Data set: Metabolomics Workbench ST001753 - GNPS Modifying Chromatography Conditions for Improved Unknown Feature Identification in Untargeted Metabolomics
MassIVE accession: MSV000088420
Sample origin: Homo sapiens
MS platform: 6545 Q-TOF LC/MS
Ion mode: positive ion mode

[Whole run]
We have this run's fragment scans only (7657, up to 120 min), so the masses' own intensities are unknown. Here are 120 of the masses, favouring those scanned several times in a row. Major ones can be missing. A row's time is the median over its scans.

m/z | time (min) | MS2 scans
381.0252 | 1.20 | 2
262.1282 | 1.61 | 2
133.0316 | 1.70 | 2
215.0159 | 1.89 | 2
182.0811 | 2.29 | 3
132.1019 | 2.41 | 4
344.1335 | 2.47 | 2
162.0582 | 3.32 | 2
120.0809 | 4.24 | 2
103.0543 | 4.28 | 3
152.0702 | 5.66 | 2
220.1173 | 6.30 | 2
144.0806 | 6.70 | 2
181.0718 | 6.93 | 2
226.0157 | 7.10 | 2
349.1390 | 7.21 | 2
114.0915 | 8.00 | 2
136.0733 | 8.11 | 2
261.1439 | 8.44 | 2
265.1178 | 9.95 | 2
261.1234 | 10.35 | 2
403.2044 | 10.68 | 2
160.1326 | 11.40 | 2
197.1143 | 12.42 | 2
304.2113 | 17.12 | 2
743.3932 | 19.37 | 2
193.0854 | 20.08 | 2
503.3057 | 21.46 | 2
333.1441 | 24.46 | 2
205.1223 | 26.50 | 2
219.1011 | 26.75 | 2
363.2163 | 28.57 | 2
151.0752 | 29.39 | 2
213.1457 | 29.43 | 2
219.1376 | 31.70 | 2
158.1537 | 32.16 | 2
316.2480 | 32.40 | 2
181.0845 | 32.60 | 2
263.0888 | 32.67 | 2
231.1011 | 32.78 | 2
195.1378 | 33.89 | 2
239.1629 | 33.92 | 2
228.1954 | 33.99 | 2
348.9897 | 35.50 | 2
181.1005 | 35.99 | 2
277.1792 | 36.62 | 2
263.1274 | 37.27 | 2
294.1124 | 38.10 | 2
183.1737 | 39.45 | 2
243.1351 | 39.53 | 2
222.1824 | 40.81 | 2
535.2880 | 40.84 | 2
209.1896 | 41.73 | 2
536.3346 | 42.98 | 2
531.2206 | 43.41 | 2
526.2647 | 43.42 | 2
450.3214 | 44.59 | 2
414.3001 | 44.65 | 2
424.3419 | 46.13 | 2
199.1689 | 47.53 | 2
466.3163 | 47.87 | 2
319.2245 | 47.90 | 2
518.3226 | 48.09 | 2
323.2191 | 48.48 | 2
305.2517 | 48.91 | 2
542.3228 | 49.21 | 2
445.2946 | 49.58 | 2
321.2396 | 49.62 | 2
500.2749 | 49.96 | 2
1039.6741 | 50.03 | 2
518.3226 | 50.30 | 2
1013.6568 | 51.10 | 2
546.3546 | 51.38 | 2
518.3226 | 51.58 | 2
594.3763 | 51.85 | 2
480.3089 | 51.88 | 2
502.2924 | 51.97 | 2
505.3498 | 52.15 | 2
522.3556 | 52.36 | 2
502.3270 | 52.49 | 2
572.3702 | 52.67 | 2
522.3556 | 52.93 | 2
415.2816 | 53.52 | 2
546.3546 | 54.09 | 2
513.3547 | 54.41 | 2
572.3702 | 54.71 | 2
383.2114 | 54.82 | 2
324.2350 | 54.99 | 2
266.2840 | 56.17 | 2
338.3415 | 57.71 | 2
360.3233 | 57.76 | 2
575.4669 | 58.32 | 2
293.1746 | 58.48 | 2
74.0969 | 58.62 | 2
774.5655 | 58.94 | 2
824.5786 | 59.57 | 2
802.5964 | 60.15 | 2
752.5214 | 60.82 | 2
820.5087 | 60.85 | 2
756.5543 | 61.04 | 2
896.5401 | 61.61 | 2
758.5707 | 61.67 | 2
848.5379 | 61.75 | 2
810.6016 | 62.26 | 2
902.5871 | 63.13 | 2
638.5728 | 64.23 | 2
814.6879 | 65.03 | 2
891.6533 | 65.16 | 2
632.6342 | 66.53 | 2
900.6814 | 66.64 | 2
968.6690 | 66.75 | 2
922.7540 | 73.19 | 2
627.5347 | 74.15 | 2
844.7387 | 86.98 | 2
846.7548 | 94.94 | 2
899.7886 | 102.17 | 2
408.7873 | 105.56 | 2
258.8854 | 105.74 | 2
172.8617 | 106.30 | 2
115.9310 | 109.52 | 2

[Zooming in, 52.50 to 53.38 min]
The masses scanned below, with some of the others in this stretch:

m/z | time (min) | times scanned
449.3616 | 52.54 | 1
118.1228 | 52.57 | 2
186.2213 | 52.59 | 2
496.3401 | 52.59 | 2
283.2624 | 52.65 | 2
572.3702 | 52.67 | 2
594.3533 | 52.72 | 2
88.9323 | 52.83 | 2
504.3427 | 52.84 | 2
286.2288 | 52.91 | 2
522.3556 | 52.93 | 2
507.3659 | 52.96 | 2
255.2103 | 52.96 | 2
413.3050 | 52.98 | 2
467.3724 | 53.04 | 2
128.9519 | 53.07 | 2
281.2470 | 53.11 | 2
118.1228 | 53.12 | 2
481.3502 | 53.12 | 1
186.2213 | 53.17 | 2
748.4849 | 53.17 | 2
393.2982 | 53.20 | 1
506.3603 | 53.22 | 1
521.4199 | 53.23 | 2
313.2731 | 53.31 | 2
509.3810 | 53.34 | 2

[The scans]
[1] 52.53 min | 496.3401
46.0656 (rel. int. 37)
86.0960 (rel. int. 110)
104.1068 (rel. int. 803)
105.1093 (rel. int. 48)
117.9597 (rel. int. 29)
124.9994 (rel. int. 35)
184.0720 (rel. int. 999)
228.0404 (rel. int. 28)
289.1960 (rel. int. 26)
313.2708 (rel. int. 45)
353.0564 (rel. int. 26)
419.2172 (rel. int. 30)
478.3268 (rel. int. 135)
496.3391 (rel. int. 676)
Level 3: LPC 16:0 | C24H50NO7P | [M+H]+. Branching and the place of the chain on the backbone are not determined.
Peak formulas, by exact mass: 86.0960 = C5H12N+; 104.1068 = C5H14NO+; 184.0720 = C5H15NO4P+; 478.3268 = C24H49NO6P+ loss of H2O; 496.3391 = C24H51NO7P+ (precursor)

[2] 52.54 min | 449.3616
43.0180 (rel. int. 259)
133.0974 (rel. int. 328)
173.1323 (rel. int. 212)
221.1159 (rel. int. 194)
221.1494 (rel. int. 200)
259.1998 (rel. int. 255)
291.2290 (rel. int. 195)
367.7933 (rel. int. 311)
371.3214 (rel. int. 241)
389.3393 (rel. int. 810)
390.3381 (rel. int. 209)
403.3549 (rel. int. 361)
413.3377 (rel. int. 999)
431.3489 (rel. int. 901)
Neutral losses: H2O to 431.3489, CH2O2 to 403.3549, C2H4O2 to 389.3393. Low-mass fragments fit 173.1323 C13H17+, 43.0180 C2H3O+. No confident formula. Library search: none.

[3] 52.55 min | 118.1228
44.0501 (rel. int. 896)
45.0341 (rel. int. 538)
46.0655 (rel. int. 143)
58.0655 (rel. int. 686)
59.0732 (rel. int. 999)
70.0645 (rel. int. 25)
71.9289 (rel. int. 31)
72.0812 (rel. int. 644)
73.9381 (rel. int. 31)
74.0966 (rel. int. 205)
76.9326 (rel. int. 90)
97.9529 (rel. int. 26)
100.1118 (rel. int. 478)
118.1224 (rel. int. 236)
Likely N,N-Diethylethanolamine, CCN(CC)CCO (C6H15NO, [M+H]+). Class: Organonitrogen compounds.
Peak formulas, by exact mass: 44.0501 = C2H6N+ loss of C4H10O; 45.0341 = C2H5O+ loss of C4H11N; 46.0655 = C2H8N+ loss of C4H8O; 58.0655 = C3H8N+ loss of C3H8O; 72.0812 = C4H10N+ loss of C2H6O; 74.0966 = C4H12N+ loss of C2H4O; 100.1118 = C6H14N+ loss of H2O; 118.1224 = C6H16NO+ (precursor)
Ranked candidates for C6H15NO [M+H]+: N,N-Diethylethanolamine, CCN(CC)CCO: 0.80; not listed: 0.20

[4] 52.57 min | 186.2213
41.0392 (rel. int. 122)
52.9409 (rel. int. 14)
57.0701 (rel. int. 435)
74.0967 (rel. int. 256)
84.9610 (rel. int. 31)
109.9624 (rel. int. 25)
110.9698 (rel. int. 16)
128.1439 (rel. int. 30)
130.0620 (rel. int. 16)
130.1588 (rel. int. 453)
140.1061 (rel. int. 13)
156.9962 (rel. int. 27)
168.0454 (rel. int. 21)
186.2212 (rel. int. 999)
Ion formula C12H28N+; adduct and structure open. Class: Organonitrogen compounds.
Peak formulas, by exact mass: 41.0392 = C3H5+; 57.0701 = C4H9+; 74.0967 = C4H12N+; 128.1439 = C8H18N+ loss of C4H10; 130.1588 = C8H20N+ loss of C4H8; 186.2212 = C12H28N+ (precursor)

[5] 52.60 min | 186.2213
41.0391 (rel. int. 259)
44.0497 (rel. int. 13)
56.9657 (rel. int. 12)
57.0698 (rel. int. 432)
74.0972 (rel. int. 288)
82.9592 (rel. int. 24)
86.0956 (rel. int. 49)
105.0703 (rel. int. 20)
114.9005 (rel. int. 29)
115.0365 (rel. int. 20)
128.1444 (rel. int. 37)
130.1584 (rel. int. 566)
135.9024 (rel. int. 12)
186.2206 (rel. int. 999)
Ion formula C12H28N+; adduct and structure open.
Peak formulas, by exact mass: 41.0391 = C3H5+; 57.0698 = C4H9+; 74.0972 = C4H12N+; 86.0956 = C5H12N+; 130.1584 = C8H20N+ loss of C4H8; 186.2206 = C12H28N+ (precursor)

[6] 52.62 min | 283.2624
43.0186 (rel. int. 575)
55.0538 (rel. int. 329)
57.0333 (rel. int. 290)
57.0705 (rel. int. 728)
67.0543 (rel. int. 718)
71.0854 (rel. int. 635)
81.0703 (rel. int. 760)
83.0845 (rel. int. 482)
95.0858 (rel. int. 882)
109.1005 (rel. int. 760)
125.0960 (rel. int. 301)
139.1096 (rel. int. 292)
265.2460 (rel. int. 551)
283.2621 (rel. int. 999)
Ion C18H35O2+, likely [M+H]+ of C18H34O2; structure open.
Peak formulas, by exact mass: 43.0186 = C2H3O+; 55.0538 = C4H7+; 57.0333 = C3H5O+; 57.0705 = C4H9+; 67.0543 = C5H7+; 71.0854 = C5H11+; 81.0703 = C6H9+; 83.0845 = C6H11+; 95.0858 = C7H11+; 109.1005 = C8H13+; 125.0960 = C8H13O+; 283.2621 = C18H35O2+ (precursor)
Ranked candidates for C18H34O2 [M+H]+: octadecane-2,5-dione, CCCCCCCCCCCCCC(=O)CCC(C)=O: 0.10; octadecane-5,7-dione, CCCCCCCCCCCC(=O)CC(=O)CCCC: 0.05; octadecane-2,3-dione, CCCCCCCCCCCCCCCC(=O)C(C)=O: 0.05; octadecane-8,10-dione, CCCCCCCCC(=O)CC(=O)CCCCCCC: 0.04; not listed: 0.76

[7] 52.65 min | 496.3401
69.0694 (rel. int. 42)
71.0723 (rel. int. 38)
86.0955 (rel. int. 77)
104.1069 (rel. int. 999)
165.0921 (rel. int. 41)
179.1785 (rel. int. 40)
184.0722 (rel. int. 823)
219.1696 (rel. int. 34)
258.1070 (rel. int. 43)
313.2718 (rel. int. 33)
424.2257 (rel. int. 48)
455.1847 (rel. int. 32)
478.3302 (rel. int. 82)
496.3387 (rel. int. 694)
[M+H]+ of LPC 16:0, C24H50NO7P (rule-based lipid annotation).
Peak formulas, by exact mass: 69.0694 = C5H9+; 86.0955 = C5H12N+; 104.1069 = C5H14NO+; 179.1785 = C13H23+; 184.0722 = C5H15NO4P+; 478.3302 = C24H49NO6P+ loss of H2O; 496.3387 = C24H51NO7P+ (precursor)

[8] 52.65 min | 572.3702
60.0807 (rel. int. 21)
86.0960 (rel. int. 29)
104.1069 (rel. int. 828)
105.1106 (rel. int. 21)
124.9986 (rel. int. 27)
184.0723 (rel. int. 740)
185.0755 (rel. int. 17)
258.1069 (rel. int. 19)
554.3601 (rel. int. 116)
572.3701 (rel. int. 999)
[M+H]+ of LPC 22:4, C30H54NO7P (rule-based lipid annotation).
Peak formulas, by exact mass: 104.1069 = C5H14NO+; 184.0723 = C5H15NO4P+; 554.3601 = C30H53NO6P+ loss of H2O; 572.3701 = C30H55NO7P+ (precursor)

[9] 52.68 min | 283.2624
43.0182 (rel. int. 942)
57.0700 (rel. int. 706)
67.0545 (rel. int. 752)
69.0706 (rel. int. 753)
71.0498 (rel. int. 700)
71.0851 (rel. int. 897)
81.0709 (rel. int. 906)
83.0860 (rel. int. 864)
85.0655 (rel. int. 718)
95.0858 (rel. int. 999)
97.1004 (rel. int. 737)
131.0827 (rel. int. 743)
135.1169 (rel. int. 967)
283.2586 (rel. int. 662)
Candidate ion formulas, none certain: C18H35O2+, score 0.73. Top candidate: [M+H]+ of C18H34O2. If C18H35O2+: assigned product ions: 135.1169 C10H15+, 97.1004 C7H13+, 95.0858 C7H11+, 85.0655 C5H9O+, 83.0860 C6H11+, 71.0851 C5H11+, 71.0498 C4H7O+, 69.0706 C5H9+, 67.0545 C5H7+, 57.0700 C4H9+, 43.0182 C2H3O+. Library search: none.

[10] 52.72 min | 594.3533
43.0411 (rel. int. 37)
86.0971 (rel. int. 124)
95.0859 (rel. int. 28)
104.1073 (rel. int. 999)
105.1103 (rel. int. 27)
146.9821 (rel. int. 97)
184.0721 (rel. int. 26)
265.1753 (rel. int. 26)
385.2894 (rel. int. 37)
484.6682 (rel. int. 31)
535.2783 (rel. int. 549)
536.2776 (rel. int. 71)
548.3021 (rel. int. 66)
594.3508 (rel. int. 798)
Elutes with scan 8, and together they fit one molecule, C30H54NO7P, as [M+H]+ there and [M+Na]+ here. A weak lead: LPC 22:4, C30H54NO7P, [M+Na]+.
Peak formulas, by exact mass: 86.0971 = C5H12N+; 104.1073 = C5H14NO+; 146.9821 = C2H5NaO4P+; 535.2783 = C27H45NaO7P+ loss of C3H9N; 594.3508 = C30H54NNaO7P+ (precursor)

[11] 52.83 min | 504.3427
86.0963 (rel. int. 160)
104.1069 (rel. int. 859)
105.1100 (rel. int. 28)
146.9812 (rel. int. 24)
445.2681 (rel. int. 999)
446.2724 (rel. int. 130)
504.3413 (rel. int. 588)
A weak lead: LPC O-16:0, C24H52NO6P, [M+Na]+.
Peak formulas, by exact mass: 86.0963 = C5H12N+; 104.1069 = C5H14NO+; 445.2681 = C21H43NaO6P+ loss of C3H9N; 504.3413 = C24H52NNaO6P+ (precursor)

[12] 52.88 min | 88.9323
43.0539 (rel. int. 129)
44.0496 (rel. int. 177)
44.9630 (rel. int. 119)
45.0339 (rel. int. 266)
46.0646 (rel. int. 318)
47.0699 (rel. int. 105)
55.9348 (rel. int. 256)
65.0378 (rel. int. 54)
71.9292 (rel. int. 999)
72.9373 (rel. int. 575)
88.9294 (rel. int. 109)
Probably not a sample metabolite as such: iron adduct ion, FeHO2+.

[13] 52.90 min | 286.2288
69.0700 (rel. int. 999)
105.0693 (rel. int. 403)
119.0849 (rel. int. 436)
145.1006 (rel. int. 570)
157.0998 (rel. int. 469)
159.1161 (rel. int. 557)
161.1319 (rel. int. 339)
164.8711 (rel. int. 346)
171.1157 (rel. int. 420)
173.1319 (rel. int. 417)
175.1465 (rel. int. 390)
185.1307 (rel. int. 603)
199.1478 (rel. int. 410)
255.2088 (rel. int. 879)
Low-mass fragments fit 173.1319 C13H17+, 161.1319 C12H17+, 159.1161 C12H15+, 145.1006 C11H13+, 119.0849 C9H11+, 105.0693 C8H9+, 69.0700 C5H9+. No confident formula. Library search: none.

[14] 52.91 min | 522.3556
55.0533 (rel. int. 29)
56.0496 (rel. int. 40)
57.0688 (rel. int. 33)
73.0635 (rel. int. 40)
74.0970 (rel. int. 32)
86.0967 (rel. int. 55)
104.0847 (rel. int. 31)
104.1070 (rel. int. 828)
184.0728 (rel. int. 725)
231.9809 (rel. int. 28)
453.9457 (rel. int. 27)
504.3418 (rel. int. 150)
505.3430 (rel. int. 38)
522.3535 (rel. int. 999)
Lipid: LPC 18:1 (C26H52NO7P, [M+H]+).
Peak formulas, by exact mass: 56.0496 = C3H6N+; 86.0967 = C5H12N+; 104.1070 = C5H14NO+; 184.0728 = C5H15NO4P+; 504.3418 = C26H51NO6P+ loss of H2O; 522.3535 = C26H53NO7P+ (precursor)

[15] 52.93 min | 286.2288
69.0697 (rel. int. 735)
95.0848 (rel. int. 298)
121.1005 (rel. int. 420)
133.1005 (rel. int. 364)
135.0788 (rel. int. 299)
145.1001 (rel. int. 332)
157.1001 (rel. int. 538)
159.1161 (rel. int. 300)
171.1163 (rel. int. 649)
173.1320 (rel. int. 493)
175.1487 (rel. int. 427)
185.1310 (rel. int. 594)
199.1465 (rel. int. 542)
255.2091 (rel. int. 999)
Low-mass fragments fit 173.1320 C13H17+, 171.1163 C13H15+, 159.1161 C12H15+, 133.1005 C10H13+, 121.1005 C9H13+, 95.0848 C7H11+, 69.0697 C5H9+. No confident formula. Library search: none.

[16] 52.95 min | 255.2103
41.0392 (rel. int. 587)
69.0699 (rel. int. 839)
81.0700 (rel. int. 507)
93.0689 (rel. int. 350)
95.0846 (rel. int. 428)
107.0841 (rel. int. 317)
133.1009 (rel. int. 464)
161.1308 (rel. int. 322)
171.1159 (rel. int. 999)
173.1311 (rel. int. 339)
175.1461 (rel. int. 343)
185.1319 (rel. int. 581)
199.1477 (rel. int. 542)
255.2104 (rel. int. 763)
Ion formula C19H27+; adduct and structure open.
Peak formulas, by exact mass: 41.0392 = C3H5+; 69.0699 = C5H9+; 81.0700 = C6H9+; 93.0689 = C7H9+; 95.0846 = C7H11+; 133.1009 = C10H13+; 171.1159 = C13H15+ loss of C6H12; 185.1319 = C14H17+ loss of C5H10; 199.1477 = C15H19+ loss of C4H8; 255.2104 = C19H27+ (precursor)

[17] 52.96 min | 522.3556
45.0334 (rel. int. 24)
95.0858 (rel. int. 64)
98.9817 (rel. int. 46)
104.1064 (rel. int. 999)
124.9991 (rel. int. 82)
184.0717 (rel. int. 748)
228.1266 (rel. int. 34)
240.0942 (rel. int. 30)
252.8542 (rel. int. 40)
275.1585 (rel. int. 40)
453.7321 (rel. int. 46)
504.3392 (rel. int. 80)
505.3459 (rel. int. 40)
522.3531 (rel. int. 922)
[M+H]+ of LPC 18:1, C26H52NO7P (rule-based lipid annotation). Double-bond position and branching are not determined.
Peak formulas, by exact mass: 95.0858 = C7H11+; 104.1064 = C5H14NO+; 124.9991 = C2H6O4P+; 522.3531 = C26H53NO7P+ (precursor)

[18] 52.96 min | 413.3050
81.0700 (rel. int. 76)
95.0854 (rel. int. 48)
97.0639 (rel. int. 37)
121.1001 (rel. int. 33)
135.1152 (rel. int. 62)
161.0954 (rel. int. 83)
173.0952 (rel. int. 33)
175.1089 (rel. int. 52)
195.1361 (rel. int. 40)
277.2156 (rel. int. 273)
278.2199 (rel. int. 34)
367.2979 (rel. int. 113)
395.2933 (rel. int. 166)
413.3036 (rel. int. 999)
Ion C27H41O3+, likely [M+H]+ of C27H40O3; structure open. Class: Steroids and steroid derivatives.
Peak formulas, by exact mass: 81.0700 = C6H9+; 95.0854 = C7H11+; 97.0639 = C6H9O+; 121.1001 = C9H13+; 161.0954 = C11H13O+; 173.0952 = C12H13O+; 277.2156 = C18H29O2+; 367.2979 = C26H39O+ loss of CH2O2; 395.2933 = C27H39O2+ loss of H2O; 413.3036 = C27H41O3+ (precursor)
Ranked candidates for C27H40O3 [M+H]+: CC(CCCC(C)C1CCC2C3C=CC4=CC(=O)CCC4(C)C3CCC12C)C(=O)O (in silico): 0.15; COC(=O)CCCCC(C)C1CCC2C3C=CC4=CC(=O)CCC4(C)C3CCC12C: 0.04; not listed: 0.81

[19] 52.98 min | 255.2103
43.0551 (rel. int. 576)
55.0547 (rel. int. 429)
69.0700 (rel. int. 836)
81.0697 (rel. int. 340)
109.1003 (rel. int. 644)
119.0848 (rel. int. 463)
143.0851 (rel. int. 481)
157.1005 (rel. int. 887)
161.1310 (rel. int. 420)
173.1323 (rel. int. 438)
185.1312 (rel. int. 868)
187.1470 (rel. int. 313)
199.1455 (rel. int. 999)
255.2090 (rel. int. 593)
Ion formula C19H27+; adduct and structure open.
Peak formulas, by exact mass: 43.0551 = C3H7+; 55.0547 = C4H7+; 69.0700 = C5H9+; 81.0697 = C6H9+; 109.1003 = C8H13+; 119.0848 = C9H11+; 143.0851 = C11H11+; 157.1005 = C12H13+ loss of C7H14; 173.1323 = C13H17+ loss of C6H10; 185.1312 = C14H17+ loss of C5H10; 187.1470 = C14H19+ loss of C5H8; 255.2090 = C19H27+ (precursor)

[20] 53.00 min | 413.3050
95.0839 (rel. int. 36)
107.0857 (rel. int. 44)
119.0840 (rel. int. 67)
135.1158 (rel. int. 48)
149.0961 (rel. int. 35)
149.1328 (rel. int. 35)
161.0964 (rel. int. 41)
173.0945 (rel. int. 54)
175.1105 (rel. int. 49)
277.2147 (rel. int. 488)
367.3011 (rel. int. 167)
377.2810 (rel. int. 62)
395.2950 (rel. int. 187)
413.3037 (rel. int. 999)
Ion formula C27H41O3+; adduct and structure open.
Peak formulas, by exact mass: 107.0857 = C8H11+; 135.1158 = C10H15+; 149.0961 = C10H13O+; 149.1328 = C11H17+; 161.0964 = C11H13O+; 175.1105 = C12H15O+; 277.2147 = C18H29O2+; 377.2810 = C27H37O+ loss of 2 H2O; 395.2950 = C27H39O2+ loss of H2O; 413.3037 = C27H41O3+ (precursor)

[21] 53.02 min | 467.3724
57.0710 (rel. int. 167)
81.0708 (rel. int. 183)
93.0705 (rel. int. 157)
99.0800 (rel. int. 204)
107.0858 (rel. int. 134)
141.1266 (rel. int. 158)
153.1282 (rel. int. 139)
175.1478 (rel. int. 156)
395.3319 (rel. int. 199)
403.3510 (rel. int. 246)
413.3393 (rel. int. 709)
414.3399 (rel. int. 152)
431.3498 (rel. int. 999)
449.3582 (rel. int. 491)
Tentative composition C28H51O5+.
Peak formulas, by exact mass: 93.0705 = C7H9+; 99.0800 = C6H11O+; 107.0858 = C8H11+; 141.1266 = C9H17O+; 175.1478 = C13H19+; 395.3319 = C28H43O+; 413.3393 = C28H45O2+ loss of 3 H2O; 431.3498 = C28H47O3+ loss of 2 H2O

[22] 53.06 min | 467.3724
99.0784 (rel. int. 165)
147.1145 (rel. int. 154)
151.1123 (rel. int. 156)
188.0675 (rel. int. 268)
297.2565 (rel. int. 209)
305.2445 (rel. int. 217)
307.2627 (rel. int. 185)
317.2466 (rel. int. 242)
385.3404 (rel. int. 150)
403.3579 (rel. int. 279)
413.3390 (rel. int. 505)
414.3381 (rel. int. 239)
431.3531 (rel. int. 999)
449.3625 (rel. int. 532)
Tentative composition C28H51O5+.
Peak formulas, by exact mass: 151.1123 = C10H15O+; 307.2627 = C20H35O2+; 403.3579 = C27H47O2+ loss of CH2O2 + H2O; 413.3390 = C28H45O2+ loss of 3 H2O; 431.3531 = C28H47O3+ loss of 2 H2O; 449.3625 = C28H49O4+ loss of H2O

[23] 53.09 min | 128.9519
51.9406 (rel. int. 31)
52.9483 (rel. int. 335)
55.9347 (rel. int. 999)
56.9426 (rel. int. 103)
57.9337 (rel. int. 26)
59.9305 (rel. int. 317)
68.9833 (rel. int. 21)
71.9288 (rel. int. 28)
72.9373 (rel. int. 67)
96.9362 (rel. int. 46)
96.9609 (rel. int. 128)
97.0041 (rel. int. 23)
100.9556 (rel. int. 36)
Likely inorganic or metal-containing ion.

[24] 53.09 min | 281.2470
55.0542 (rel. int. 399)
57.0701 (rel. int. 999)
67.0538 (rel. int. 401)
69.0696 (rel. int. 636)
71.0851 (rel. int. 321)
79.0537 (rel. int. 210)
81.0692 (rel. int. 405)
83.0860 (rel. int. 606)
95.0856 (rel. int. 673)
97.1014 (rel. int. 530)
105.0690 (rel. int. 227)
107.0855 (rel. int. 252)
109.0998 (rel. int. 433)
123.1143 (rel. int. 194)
Ion formula C18H33O2+; adduct and structure open. Class: Fatty Acyls.
Peak formulas, by exact mass: 55.0542 = C4H7+; 57.0701 = C4H9+; 67.0538 = C5H7+; 69.0696 = C5H9+; 71.0851 = C5H11+; 79.0537 = C6H7+; 81.0692 = C6H9+; 83.0860 = C6H11+; 95.0856 = C7H11+; 97.1014 = C7H13+; 105.0690 = C8H9+; 107.0855 = C8H11+

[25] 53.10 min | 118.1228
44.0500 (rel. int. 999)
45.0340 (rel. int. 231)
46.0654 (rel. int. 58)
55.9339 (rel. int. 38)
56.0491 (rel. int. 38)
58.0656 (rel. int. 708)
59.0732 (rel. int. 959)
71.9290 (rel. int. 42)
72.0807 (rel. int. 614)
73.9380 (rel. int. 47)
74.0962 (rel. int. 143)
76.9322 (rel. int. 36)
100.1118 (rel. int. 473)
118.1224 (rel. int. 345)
Tentative: N,N-Diethylethanolamine (C6H15NO, [M+H]+), C(O)CN(CC)CC, or a close isomer.
Peak formulas, by exact mass: 44.0500 = C2H6N+ loss of C4H10O; 45.0340 = C2H5O+ loss of C4H11N; 46.0654 = C2H8N+ loss of C4H8O; 56.0491 = C3H6N+; 58.0656 = C3H8N+ loss of C3H8O; 72.0807 = C4H10N+ loss of C2H6O; 74.0962 = C4H12N+ loss of C2H4O; 100.1118 = C6H14N+ loss of H2O; 118.1224 = C6H16NO+ (precursor)

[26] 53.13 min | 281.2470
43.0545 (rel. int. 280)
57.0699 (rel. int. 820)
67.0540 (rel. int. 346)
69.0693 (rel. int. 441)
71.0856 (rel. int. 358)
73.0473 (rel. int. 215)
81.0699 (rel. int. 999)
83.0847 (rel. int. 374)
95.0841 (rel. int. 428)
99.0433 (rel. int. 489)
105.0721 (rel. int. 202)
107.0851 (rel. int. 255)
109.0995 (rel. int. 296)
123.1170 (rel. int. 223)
Ion formula C18H33O2+; adduct and structure open.
Peak formulas, by exact mass: 43.0545 = C3H7+; 57.0699 = C4H9+; 67.0540 = C5H7+; 69.0693 = C5H9+; 71.0856 = C5H11+; 81.0699 = C6H9+; 83.0847 = C6H11+; 99.0433 = C5H7O2+; 107.0851 = C8H11+; 123.1170 = C9H15+

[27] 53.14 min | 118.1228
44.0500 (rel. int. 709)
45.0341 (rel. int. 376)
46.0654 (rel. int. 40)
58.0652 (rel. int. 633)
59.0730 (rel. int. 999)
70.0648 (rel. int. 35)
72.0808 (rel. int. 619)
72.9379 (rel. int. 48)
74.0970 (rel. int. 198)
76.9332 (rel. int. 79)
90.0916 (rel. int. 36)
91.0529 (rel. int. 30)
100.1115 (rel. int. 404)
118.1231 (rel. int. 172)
Likely N,N-Diethylethanolamine, CCN(CC)CCO (C6H15NO, [M+H]+).
Peak formulas, by exact mass: 44.0500 = C2H6N+ loss of C4H10O; 45.0341 = C2H5O+ loss of C4H11N; 58.0652 = C3H8N+ loss of C3H8O; 72.0808 = C4H10N+ loss of C2H6O; 74.0970 = C4H12N+ loss of C2H4O; 100.1115 = C6H14N+ loss of H2O; 118.1231 = C6H16NO+ (precursor)
Ranked candidates for C6H15NO [M+H]+: N,N-Diethylethanolamine, CCN(CC)CCO: 0.80; not listed: 0.20

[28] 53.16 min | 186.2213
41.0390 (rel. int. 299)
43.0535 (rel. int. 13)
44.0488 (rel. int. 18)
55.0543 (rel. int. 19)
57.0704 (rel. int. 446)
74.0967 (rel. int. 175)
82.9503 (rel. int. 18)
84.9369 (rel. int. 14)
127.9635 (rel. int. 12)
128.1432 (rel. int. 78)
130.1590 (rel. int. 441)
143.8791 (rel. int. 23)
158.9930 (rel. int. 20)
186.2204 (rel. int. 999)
Ion formula C12H28N+; adduct and structure open. Class: Organonitrogen compounds.
Peak formulas, by exact mass: 41.0390 = C3H5+; 55.0543 = C4H7+; 57.0704 = C4H9+; 74.0967 = C4H12N+; 128.1432 = C8H18N+ loss of C4H10; 130.1590 = C8H20N+ loss of C4H8; 186.2204 = C12H28N+ (precursor)

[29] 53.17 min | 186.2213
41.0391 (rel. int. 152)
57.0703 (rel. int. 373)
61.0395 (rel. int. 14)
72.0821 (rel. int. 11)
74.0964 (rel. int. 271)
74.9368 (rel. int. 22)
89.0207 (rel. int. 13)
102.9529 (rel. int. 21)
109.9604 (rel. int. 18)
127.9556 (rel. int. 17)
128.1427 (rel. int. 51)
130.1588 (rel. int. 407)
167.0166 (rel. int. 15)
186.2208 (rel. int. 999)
Ion formula C12H28N+; adduct and structure open.
Peak formulas, by exact mass: 41.0391 = C3H5+; 57.0703 = C4H9+; 74.0964 = C4H12N+; 128.1427 = C8H18N+ loss of C4H10; 130.1588 = C8H20N+ loss of C4H8; 186.2208 = C12H28N+ (precursor)

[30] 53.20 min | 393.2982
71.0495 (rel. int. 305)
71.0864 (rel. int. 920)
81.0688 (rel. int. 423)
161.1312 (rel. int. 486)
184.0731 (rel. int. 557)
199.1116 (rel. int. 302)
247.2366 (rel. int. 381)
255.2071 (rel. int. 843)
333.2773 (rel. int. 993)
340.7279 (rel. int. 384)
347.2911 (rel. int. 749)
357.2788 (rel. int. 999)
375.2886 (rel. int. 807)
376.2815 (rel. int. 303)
Neutral losses: H2O to 375.2886, CH2O2 to 347.2911, C2H4O2 to 333.2773. Low-mass fragments fit 81.0688 C6H9+, 71.0495 C4H7O+. No confident formula. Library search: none.

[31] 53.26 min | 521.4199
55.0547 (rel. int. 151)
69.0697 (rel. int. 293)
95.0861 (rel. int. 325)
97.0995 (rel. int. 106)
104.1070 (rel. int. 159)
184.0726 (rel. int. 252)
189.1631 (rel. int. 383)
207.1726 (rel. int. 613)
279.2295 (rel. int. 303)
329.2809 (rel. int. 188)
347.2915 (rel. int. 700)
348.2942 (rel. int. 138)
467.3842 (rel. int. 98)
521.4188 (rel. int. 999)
Low-mass fragments fit 104.1070 C5H14NO+, 95.0861 C7H11+, 69.0697 C5H9+, 55.0547 C4H7+. No confident formula. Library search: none.

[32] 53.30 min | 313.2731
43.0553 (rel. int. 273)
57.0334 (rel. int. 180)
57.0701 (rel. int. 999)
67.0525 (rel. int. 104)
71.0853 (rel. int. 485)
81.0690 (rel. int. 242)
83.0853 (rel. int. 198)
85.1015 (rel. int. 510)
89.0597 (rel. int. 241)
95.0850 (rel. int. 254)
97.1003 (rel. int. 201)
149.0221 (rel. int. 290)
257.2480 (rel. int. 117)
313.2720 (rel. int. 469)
Ion formula C19H37O3+; adduct and structure open.
Peak formulas, by exact mass: 57.0334 = C3H5O+; 57.0701 = C4H9+; 71.0853 = C5H11+; 81.0690 = C6H9+; 83.0853 = C6H11+; 85.1015 = C6H13+; 95.0850 = C7H11+; 97.1003 = C7H13+; 257.2480 = C16H33O2+ loss of C3H4O; 313.2720 = C19H37O3+ (precursor)

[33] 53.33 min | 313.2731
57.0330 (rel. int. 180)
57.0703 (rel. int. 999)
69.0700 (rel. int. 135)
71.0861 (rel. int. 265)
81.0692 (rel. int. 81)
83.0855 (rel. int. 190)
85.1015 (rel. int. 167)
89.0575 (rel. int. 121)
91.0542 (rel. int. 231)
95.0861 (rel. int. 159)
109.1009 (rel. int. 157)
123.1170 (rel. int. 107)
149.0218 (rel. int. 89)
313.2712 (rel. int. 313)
Ion formula C19H37O3+; adduct and structure open.
Peak formulas, by exact mass: 57.0330 = C3H5O+; 57.0703 = C4H9+; 69.0700 = C5H9+; 71.0861 = C5H11+; 81.0692 = C6H9+; 83.0855 = C6H11+; 85.1015 = C6H13+; 91.0542 = C7H7+; 95.0861 = C7H11+; 109.1009 = C8H13+; 123.1170 = C9H15+; 313.2712 = C19H37O3+ (precursor)

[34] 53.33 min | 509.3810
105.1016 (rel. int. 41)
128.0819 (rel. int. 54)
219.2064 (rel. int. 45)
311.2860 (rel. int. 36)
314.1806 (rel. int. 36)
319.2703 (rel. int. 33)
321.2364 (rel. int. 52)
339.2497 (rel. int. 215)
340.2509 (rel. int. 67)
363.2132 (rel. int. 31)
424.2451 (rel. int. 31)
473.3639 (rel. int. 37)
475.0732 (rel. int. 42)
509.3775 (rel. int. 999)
Low-mass fragments fit 105.1016 C4H13N2O+. No confident formula. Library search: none.

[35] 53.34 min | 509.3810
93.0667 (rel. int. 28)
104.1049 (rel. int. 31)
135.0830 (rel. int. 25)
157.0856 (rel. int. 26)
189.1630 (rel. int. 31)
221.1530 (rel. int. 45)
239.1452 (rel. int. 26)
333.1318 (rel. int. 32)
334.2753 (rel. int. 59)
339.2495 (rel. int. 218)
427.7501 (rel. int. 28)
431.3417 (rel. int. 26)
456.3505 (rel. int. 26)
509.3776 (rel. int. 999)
No confident formula. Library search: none.

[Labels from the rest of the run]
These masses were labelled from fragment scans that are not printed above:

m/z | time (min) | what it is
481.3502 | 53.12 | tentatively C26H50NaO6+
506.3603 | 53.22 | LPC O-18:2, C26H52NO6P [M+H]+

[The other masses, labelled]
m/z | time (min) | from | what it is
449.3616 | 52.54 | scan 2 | unknown
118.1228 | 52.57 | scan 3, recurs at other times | likely N,N-Diethylethanolamine, C6H15NO [M+H]+, usually a lab contaminant (perhaps background, or a peak's tail)
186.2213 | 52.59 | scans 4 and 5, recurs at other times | C12H28N+ (perhaps background, or a peak's tail)
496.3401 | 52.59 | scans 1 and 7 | LPC 16:0, C24H50NO7P [M+H]+
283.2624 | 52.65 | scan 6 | probably C18H34O2 [M+H]+
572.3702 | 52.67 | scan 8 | LPC 22:4, C30H54NO7P [M+H]+
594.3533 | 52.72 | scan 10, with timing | probably [M+Na]+ of the molecule that gives 572.3702 (LPC 22:4)
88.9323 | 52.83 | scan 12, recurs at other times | probably an iron adduct ion (perhaps background, or a peak's tail)
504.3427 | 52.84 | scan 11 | tentatively LPC O-16:0, C24H52NO6P [M+Na]+
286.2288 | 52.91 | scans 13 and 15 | unknown
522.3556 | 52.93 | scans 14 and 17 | LPC 18:1, C26H52NO7P [M+H]+
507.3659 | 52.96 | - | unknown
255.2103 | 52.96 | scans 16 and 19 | C19H27+
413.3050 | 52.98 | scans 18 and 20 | probably C27H40O3 [M+H]+
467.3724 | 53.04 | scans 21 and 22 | tentatively C28H51O5+
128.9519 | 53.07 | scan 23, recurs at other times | probably an inorganic or metal-containing ion (perhaps background, or a peak's tail)
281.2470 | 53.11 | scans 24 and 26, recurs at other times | C18H33O2+ (perhaps background, or a peak's tail)
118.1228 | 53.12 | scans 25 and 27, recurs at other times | likely N,N-Diethylethanolamine, C6H15NO [M+H]+, usually a lab contaminant (perhaps background, or a peak's tail)
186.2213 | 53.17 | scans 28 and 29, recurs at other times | C12H28N+ (perhaps background, or a peak's tail)
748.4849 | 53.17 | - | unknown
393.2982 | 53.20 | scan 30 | unknown
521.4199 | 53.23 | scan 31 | unknown
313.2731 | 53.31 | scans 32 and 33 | C19H37O3+
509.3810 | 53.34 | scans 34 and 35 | unknown

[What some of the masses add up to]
- At 52.67 min, 2 masses probably come from one molecule, LPC 22:4 (C30H54NO7P): 572.3702 [M+H]+ and 594.3533 [M+Na]+.